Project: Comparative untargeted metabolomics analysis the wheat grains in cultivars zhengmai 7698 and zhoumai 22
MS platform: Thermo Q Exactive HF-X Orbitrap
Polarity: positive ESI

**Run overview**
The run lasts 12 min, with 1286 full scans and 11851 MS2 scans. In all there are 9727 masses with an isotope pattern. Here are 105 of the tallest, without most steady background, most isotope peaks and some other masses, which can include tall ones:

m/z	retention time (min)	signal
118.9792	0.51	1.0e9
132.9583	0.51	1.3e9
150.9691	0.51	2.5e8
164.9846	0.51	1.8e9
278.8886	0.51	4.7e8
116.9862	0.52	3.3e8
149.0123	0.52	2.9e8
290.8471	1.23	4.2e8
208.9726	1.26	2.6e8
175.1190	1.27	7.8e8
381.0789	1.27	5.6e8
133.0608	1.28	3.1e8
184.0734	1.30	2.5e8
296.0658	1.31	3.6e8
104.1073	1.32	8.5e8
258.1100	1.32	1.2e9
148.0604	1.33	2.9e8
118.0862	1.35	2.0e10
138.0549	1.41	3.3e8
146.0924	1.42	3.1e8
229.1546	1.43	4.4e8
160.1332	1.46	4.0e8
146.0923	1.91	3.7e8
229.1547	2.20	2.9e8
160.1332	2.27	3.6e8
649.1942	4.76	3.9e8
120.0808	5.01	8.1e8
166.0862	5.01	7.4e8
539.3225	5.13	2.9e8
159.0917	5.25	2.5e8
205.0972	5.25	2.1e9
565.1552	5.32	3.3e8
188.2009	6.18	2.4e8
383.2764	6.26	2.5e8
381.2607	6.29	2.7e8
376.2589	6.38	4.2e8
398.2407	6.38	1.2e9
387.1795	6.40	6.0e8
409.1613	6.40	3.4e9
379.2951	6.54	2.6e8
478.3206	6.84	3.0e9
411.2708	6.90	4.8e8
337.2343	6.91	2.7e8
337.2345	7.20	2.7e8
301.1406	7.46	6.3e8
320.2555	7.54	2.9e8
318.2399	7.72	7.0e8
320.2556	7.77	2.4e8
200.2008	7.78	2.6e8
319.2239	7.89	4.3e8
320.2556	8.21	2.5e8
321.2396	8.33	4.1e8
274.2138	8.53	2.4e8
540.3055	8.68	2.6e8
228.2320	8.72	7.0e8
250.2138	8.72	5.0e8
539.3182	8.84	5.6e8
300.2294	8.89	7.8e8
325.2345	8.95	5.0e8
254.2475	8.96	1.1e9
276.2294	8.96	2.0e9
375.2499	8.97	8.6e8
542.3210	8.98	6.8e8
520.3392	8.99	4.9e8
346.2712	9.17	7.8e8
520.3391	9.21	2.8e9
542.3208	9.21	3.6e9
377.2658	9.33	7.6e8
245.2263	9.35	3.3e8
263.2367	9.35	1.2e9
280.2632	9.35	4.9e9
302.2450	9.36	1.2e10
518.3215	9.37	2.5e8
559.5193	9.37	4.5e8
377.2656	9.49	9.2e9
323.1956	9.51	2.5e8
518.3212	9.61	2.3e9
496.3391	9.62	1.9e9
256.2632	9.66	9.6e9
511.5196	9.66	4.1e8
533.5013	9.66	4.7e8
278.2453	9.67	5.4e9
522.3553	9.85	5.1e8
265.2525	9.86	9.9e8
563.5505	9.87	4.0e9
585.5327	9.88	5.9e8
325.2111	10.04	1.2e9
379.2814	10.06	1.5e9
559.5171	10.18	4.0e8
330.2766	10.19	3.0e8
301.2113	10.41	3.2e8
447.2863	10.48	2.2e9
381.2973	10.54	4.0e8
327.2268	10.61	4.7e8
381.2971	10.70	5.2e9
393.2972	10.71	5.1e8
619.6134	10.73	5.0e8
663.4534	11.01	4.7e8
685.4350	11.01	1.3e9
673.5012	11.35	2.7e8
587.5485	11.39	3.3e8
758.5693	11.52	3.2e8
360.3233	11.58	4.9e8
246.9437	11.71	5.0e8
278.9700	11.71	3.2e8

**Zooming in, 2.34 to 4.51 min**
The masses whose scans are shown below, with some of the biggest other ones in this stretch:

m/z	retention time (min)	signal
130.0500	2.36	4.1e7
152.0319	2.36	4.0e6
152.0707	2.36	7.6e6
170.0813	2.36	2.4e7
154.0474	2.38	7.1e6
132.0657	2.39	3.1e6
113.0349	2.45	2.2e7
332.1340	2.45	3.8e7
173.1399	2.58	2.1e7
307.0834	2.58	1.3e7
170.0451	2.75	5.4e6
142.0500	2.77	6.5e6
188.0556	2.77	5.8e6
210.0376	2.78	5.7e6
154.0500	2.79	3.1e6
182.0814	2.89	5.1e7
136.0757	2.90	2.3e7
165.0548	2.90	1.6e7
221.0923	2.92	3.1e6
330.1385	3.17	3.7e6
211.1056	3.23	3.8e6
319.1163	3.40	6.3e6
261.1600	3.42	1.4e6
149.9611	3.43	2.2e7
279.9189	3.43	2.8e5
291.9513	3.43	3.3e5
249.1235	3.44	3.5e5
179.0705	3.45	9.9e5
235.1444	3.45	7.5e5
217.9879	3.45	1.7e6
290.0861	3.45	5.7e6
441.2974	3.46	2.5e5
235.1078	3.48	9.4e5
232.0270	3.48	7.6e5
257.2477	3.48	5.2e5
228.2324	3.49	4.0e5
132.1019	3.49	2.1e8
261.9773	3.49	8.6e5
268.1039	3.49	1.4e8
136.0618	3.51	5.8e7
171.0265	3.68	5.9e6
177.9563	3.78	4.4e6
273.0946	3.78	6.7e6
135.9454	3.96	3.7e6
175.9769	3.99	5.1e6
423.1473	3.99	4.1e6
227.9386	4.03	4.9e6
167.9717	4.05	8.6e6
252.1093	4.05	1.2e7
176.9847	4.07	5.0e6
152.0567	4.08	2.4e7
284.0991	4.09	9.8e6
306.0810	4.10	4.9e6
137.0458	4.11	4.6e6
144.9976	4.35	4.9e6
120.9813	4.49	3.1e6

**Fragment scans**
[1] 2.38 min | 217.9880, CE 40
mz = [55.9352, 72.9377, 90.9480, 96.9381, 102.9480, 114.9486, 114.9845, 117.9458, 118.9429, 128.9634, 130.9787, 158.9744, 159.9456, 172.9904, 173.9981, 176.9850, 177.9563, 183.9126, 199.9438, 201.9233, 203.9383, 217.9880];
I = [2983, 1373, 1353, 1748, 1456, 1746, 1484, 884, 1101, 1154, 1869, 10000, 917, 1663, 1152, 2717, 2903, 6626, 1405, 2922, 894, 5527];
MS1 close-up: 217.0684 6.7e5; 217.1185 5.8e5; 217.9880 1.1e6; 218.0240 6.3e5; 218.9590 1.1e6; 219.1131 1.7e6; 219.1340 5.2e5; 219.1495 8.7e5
Reads as inorganic or metal-containing ion. Estimated probability 0.80. The spectrum may be mixed.

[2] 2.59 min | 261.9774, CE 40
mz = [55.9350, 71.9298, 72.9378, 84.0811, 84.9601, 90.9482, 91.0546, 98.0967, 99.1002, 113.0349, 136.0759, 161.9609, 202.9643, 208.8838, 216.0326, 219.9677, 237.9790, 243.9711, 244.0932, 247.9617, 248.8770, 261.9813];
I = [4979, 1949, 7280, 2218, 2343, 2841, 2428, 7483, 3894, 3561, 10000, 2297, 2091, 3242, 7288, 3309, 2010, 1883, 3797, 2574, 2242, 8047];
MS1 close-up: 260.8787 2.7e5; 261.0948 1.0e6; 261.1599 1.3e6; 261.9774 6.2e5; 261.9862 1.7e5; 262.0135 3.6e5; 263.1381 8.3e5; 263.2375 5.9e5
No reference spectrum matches. No formula scored well. Losses from the precursor: C2H2O to 219.9677. The spectrum may be mixed.

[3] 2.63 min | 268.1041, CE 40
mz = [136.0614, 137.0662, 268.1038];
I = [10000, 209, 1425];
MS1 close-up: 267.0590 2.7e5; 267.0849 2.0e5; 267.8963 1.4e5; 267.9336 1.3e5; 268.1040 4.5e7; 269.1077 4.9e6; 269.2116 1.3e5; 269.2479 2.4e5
Likely Adenosine, Nc1ncnc2c1ncn2C1OC(CO)C(O)C1O (C10H13N5O4, [M+H]+). Estimated probability 0.75.
Chance of each structure for C10H13N5O4 [M+H]+:
- Adenosine, Nc1ncnc2c1ncn2C1OC(CO)C(O)C1O 0.75
- not listed 0.25

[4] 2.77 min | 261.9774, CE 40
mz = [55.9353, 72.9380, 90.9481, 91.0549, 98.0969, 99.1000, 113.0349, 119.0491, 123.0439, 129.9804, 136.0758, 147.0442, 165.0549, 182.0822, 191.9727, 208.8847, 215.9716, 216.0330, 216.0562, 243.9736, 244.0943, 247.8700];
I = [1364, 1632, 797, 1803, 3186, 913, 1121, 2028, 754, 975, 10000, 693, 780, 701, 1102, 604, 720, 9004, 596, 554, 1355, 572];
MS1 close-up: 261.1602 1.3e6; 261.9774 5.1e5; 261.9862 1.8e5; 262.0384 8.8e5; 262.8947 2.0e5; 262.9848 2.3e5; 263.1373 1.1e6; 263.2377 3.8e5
Reads as inorganic or metal-containing ion. This scan alone may not settle the call. Estimated probability 0.78. The spectrum may be mixed.

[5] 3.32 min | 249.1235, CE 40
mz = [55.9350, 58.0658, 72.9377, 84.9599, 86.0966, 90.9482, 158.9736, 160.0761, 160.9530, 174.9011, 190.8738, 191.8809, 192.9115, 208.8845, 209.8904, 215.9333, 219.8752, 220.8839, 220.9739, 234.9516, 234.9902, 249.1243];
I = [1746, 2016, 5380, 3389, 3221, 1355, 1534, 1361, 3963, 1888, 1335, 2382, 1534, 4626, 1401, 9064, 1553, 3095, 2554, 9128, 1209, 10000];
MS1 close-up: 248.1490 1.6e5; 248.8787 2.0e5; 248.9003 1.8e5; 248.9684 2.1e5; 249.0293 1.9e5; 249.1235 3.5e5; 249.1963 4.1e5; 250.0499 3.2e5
Reads as inorganic or metal-containing ion. Estimated probability 0.80. The spectrum may be mixed.

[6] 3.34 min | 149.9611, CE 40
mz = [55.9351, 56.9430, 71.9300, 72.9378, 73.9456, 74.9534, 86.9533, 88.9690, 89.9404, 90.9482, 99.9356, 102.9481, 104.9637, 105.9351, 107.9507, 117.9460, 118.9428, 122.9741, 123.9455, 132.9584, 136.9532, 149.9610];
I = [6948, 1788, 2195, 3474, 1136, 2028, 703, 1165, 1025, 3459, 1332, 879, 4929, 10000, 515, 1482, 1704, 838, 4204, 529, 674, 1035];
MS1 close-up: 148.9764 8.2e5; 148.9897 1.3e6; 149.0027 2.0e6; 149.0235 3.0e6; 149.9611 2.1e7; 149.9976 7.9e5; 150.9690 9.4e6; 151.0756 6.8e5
Reads as inorganic or metal-containing ion. Estimated probability 0.80.

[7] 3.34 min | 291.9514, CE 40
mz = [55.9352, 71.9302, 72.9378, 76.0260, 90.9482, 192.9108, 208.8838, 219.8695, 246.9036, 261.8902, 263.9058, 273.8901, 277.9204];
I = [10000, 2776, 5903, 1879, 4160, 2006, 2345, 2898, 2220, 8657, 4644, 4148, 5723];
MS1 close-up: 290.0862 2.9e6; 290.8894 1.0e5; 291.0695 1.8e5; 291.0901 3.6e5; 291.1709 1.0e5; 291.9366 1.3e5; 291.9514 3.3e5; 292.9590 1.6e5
Reads as inorganic or metal-containing ion. Estimated probability 0.80.

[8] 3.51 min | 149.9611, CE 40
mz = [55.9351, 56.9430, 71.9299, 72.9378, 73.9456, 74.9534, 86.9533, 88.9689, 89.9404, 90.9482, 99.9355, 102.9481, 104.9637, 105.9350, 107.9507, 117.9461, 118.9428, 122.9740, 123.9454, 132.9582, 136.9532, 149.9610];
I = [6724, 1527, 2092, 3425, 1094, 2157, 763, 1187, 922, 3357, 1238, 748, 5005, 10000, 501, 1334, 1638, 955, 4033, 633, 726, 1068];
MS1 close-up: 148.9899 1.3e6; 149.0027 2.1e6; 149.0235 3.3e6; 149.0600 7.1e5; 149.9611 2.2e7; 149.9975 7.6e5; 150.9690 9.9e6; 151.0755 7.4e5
Reads as inorganic or metal-containing ion. Estimated probability 0.80.

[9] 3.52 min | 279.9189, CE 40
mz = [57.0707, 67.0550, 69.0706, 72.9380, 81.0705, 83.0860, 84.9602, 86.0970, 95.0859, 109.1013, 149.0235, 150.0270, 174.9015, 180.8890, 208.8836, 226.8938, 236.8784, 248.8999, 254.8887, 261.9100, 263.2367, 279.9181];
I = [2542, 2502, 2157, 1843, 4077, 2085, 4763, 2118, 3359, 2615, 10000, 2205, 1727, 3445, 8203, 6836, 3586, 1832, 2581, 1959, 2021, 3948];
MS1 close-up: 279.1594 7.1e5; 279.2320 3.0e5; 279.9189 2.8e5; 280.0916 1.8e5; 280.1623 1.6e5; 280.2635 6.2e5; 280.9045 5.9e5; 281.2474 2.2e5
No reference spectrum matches. No formula scored well. Fragments with one fitting formula: 69.0706 C5H9+, 67.0550 C5H7+, 57.0707 C4H9+. The spectrum may be mixed.

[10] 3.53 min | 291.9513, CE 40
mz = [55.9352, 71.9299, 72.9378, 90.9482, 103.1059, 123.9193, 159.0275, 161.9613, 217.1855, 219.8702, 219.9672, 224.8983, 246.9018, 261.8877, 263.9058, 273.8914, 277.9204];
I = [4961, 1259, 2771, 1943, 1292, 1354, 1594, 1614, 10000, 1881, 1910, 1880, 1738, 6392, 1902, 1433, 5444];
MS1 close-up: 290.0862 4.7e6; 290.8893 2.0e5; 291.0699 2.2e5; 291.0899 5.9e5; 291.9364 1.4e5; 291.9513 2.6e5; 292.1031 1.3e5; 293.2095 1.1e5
Reads as inorganic or metal-containing ion. Estimated probability 0.80. The spectrum may be mixed.

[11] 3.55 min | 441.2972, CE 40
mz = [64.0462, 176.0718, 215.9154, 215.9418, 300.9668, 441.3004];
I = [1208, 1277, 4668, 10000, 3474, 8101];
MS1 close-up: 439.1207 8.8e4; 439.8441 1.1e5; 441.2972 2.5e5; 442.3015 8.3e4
Best ion formula, uncertain: C26H42NaO4+. This ion alone may not settle the call. Much of the strong signal is not assigned to this ion.

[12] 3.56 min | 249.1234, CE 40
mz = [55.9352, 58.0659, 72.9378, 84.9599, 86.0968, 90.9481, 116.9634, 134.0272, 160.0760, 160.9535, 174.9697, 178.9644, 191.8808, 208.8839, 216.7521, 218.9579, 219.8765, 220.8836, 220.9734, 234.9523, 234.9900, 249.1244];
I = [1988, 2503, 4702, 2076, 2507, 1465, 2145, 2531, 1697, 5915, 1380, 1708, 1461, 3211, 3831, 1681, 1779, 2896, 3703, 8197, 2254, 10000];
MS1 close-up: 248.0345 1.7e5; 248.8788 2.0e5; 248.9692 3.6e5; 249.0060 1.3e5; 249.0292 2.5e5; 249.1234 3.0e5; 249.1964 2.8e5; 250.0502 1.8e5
Reads as inorganic or metal-containing ion. Estimated probability 0.80. The spectrum may be mixed.

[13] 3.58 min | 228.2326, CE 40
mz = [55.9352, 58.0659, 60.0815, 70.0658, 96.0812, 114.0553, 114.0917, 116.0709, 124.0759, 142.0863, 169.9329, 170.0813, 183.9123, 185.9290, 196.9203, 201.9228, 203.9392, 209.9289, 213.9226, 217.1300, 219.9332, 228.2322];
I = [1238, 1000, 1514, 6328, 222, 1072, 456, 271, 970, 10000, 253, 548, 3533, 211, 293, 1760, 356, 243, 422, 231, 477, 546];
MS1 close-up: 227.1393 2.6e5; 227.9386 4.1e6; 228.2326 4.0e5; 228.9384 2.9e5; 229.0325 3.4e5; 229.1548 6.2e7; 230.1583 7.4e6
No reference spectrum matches. No formula scored well. Fragments with one fitting formula: 70.0658 C4H8N+, 60.0815 C3H10N+, 58.0659 C3H8N+. Often a marker: 70.0658 (proline immonium); isomers are possible. The spectrum may be mixed.

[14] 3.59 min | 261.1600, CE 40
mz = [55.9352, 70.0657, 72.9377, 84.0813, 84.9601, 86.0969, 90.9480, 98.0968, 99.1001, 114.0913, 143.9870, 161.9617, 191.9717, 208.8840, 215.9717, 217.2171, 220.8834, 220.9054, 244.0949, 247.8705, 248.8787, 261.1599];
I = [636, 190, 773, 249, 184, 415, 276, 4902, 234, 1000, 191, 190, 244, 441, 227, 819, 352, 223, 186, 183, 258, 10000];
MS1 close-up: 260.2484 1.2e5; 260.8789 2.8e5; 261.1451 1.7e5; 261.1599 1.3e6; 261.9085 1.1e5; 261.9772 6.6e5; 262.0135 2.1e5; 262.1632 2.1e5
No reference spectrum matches. Tentative formulas, best first: C15H21N2O2+ 0.53. The first would be C15H20N2O2 as [M+H]+. Assuming C15H21N2O2+: assigned product ions: 114.0913 C6H12NO+, 98.0968 C6H12N+, 86.0969 C5H12N+, 84.0813 C5H10N+.

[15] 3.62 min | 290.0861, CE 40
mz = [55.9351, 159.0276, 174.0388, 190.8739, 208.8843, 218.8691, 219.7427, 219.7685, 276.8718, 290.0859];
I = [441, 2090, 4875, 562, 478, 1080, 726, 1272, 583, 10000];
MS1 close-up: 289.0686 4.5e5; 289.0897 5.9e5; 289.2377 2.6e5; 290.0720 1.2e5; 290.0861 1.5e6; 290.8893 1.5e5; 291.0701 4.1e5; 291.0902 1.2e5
This mass peaks at the same time as that of scan 3, and together they fit one molecule, C10H13N5O4, as [M+H]+ there and [M+Na]+ here. So this ion is probably C10H13N5NaO4+.
Chance of each structure for C10H13N5O4 [M+Na]+:
- Nn1cnc2c(ncn2C2CC(O)C(CO)O2)c1=O 0.24
- 2'-Deoxyguanosine, N=c1nc(O)c2ncn(C3CC(O)C(CO)O3)c2[nH]1 0.03
- not listed 0.73
Peak assignments:
- 159.0276 C5H4N4NaO+
- 174.0388 C5H5N5NaO+
- 290.0859 C10H13N5NaO4+ (precursor)

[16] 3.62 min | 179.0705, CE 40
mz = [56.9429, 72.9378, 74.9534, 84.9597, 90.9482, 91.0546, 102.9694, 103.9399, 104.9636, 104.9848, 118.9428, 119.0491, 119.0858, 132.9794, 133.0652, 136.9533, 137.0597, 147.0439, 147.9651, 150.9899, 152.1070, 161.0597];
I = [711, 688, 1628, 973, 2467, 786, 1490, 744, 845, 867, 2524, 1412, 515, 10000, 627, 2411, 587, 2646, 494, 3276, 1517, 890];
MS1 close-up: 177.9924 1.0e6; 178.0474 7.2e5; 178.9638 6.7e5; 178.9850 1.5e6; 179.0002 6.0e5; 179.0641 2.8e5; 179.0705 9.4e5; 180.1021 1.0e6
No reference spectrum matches. No formula scored well. Fragments with one fitting formula: 119.0858 C9H11+, 91.0546 C7H7+. The spectrum may be mixed.

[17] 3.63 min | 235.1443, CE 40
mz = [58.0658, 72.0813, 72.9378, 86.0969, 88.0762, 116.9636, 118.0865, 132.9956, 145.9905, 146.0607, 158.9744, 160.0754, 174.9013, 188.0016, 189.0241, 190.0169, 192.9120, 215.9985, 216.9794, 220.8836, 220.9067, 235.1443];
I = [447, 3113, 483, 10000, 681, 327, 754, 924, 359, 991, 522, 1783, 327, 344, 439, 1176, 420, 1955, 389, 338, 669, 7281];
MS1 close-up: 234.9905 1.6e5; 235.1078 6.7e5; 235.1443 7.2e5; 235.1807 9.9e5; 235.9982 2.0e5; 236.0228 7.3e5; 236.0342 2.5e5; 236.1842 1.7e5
[M+H]+ of C13H18N2O2; a weak lead is CC(O)CNCCc1c[nH]c2ccc(O)cc12 or something close to it. The call may need more than this one scan. Estimated probability 0.52. The spectrum may be mixed.
Chance of each structure for C13H18N2O2 [M+H]+:
- CC(O)CNCCc1c[nH]c2ccc(O)cc12 0.38
- CC(CO)NCCc1c[nH]c2ccc(O)cc12 0.03
- not listed 0.59
Peak assignments:
- 58.0658 C3H8N+
- 72.0813 C4H10N+
- 86.0969 C5H12N+
- 88.0762 C4H10NO+
- 118.0865 C5H12NO2+
- 146.0607 C9H8NO+ loss of C4H11NO
- 160.0754 C10H10NO+ loss of C3H9NO
- 235.1443 C13H19N2O2+ (precursor)

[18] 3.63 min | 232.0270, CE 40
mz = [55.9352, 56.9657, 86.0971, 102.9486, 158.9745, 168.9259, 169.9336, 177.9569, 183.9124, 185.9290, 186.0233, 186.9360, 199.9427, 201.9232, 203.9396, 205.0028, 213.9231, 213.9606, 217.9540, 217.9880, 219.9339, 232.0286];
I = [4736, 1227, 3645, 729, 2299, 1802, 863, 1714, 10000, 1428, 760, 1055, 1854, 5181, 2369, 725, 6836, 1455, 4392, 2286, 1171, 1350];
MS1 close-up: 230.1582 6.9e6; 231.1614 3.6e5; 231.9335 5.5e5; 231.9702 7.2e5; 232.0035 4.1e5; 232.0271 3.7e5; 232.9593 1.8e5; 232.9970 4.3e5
Reads as inorganic or metal-containing ion. Estimated probability 0.80. The spectrum may be mixed.

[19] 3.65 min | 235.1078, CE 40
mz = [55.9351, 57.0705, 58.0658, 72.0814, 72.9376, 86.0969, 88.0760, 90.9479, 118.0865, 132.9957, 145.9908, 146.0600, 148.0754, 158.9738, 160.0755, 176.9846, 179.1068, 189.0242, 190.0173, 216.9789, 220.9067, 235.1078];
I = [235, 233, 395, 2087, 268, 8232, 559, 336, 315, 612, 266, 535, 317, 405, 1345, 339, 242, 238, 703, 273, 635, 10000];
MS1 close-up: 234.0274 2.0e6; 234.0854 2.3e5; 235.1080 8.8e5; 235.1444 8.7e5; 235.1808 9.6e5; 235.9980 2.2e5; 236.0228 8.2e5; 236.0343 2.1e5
Likely formula C12H14N2O3 ([M+H]+, ion C12H15N2O3+). The spectrum may be mixed.

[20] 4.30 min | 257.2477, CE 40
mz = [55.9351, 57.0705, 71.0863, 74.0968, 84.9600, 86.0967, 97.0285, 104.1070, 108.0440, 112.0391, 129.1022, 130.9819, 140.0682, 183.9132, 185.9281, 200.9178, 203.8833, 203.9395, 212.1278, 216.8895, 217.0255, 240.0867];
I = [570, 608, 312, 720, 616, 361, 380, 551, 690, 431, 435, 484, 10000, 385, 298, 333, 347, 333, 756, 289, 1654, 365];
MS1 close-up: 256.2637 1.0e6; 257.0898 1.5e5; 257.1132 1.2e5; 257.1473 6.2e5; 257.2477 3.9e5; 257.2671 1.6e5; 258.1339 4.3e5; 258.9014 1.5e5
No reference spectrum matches. No formula scored well. Fragments with one fitting formula: 57.0705 C4H9+. The spectrum may be mixed.

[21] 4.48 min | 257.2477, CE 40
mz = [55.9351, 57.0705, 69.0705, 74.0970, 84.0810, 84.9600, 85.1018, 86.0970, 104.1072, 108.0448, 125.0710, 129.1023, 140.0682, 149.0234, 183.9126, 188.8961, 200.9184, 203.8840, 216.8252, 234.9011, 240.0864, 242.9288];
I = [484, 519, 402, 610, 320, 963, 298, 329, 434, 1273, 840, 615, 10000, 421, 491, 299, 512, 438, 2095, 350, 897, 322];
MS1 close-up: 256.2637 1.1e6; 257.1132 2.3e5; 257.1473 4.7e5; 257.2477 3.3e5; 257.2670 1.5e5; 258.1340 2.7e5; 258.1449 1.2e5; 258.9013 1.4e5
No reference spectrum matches. No formula scored well. Fragments with one fitting formula: 57.0705 C4H9+. The spectrum may be mixed.

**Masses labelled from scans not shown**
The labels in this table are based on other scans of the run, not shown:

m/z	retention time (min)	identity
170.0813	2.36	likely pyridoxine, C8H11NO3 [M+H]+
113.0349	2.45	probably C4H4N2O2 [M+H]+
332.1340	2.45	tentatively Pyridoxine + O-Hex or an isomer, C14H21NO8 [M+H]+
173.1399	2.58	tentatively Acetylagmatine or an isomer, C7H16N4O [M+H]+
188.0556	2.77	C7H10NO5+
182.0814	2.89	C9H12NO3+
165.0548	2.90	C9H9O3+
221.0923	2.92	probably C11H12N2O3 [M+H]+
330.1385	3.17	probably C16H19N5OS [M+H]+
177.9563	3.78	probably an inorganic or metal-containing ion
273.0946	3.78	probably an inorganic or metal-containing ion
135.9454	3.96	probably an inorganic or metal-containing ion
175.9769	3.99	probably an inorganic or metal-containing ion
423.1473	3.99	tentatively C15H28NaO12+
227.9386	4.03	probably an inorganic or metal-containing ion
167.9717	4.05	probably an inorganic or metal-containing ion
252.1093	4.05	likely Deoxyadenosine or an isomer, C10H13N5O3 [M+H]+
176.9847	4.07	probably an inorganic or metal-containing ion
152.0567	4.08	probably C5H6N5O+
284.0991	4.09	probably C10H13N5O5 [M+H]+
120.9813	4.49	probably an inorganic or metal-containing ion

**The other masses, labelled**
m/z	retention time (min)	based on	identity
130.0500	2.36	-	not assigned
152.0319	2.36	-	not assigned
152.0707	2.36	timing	probably [M+H-H2O]+ of the molecule that gives 170.0813 (likely pyridoxine)
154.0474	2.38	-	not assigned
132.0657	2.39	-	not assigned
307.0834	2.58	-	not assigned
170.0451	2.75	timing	probably [M+H-H2O]+ of the molecule that gives 188.0556 (C7H9NO5)
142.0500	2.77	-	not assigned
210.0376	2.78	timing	probably [M+Na]+ of the molecule that gives 188.0556 (C7H9NO5)
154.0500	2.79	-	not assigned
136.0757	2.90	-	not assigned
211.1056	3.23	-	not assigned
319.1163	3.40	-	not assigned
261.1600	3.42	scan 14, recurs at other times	not assigned (perhaps background, or a peak's tail)
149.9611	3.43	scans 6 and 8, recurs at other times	probably an inorganic or metal-containing ion (perhaps background, or a peak's tail)
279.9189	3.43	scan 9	not assigned
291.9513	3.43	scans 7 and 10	probably an inorganic or metal-containing ion
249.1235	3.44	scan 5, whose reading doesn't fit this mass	not assigned
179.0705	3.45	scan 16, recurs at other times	not assigned (perhaps background, or a peak's tail)
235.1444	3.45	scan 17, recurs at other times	tentatively CC(O)CNCCc1c[nH]c2ccc(O)cc12 or an isomer, C13H18N2O2 [M+H]+ (the spectrum may be mixed) (perhaps background, or a peak's tail)
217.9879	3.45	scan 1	probably an inorganic or metal-containing ion
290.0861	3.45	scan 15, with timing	probably [M+Na]+ of the molecule that gives 268.1039 (likely Adenosine)
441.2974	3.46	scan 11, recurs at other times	tentatively C26H42NaO4+ (the spectrum may be mixed) (perhaps background, or a peak's tail)
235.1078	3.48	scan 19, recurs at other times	probably C12H14N2O3 [M+H]+ (the spectrum may be mixed) (perhaps background, or a peak's tail)
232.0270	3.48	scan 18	probably an inorganic or metal-containing ion
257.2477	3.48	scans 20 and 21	not assigned
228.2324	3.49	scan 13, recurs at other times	not assigned (perhaps background, or a peak's tail)
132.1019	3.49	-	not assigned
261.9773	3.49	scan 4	probably an inorganic or metal-containing ion
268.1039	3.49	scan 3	likely Adenosine, C10H13N5O4 [M+H]+
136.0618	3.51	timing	probably an in-source fragment of the molecule that gives 268.1039 (likely Adenosine)
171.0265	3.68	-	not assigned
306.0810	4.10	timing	probably [M+Na]+ of the molecule that gives 284.0991 (C10H13N5O5)
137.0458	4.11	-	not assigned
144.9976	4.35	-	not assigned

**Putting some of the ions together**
- At 2.36 min, 2 masses probably come from one molecule, likely pyridoxine (C8H11NO3): 170.0813 [M+H]+ and 152.0707 [M+H-H2O]+.
- At 2.77 min, 3 masses probably come from one molecule, C7H9NO5: 188.0556 [M+H]+, 210.0376 [M+Na]+ and 170.0451 [M+H-H2O]+.
- At 3.49 min, 3 masses probably come from one molecule, likely Adenosine (C10H13N5O4): 268.1039 [M+H]+, 290.0861 [M+Na]+ and 136.0618 fragment.
- At 4.09 min, 2 masses probably come from one molecule, C10H13N5O5: 284.0991 [M+H]+ and 306.0810 [M+Na]+.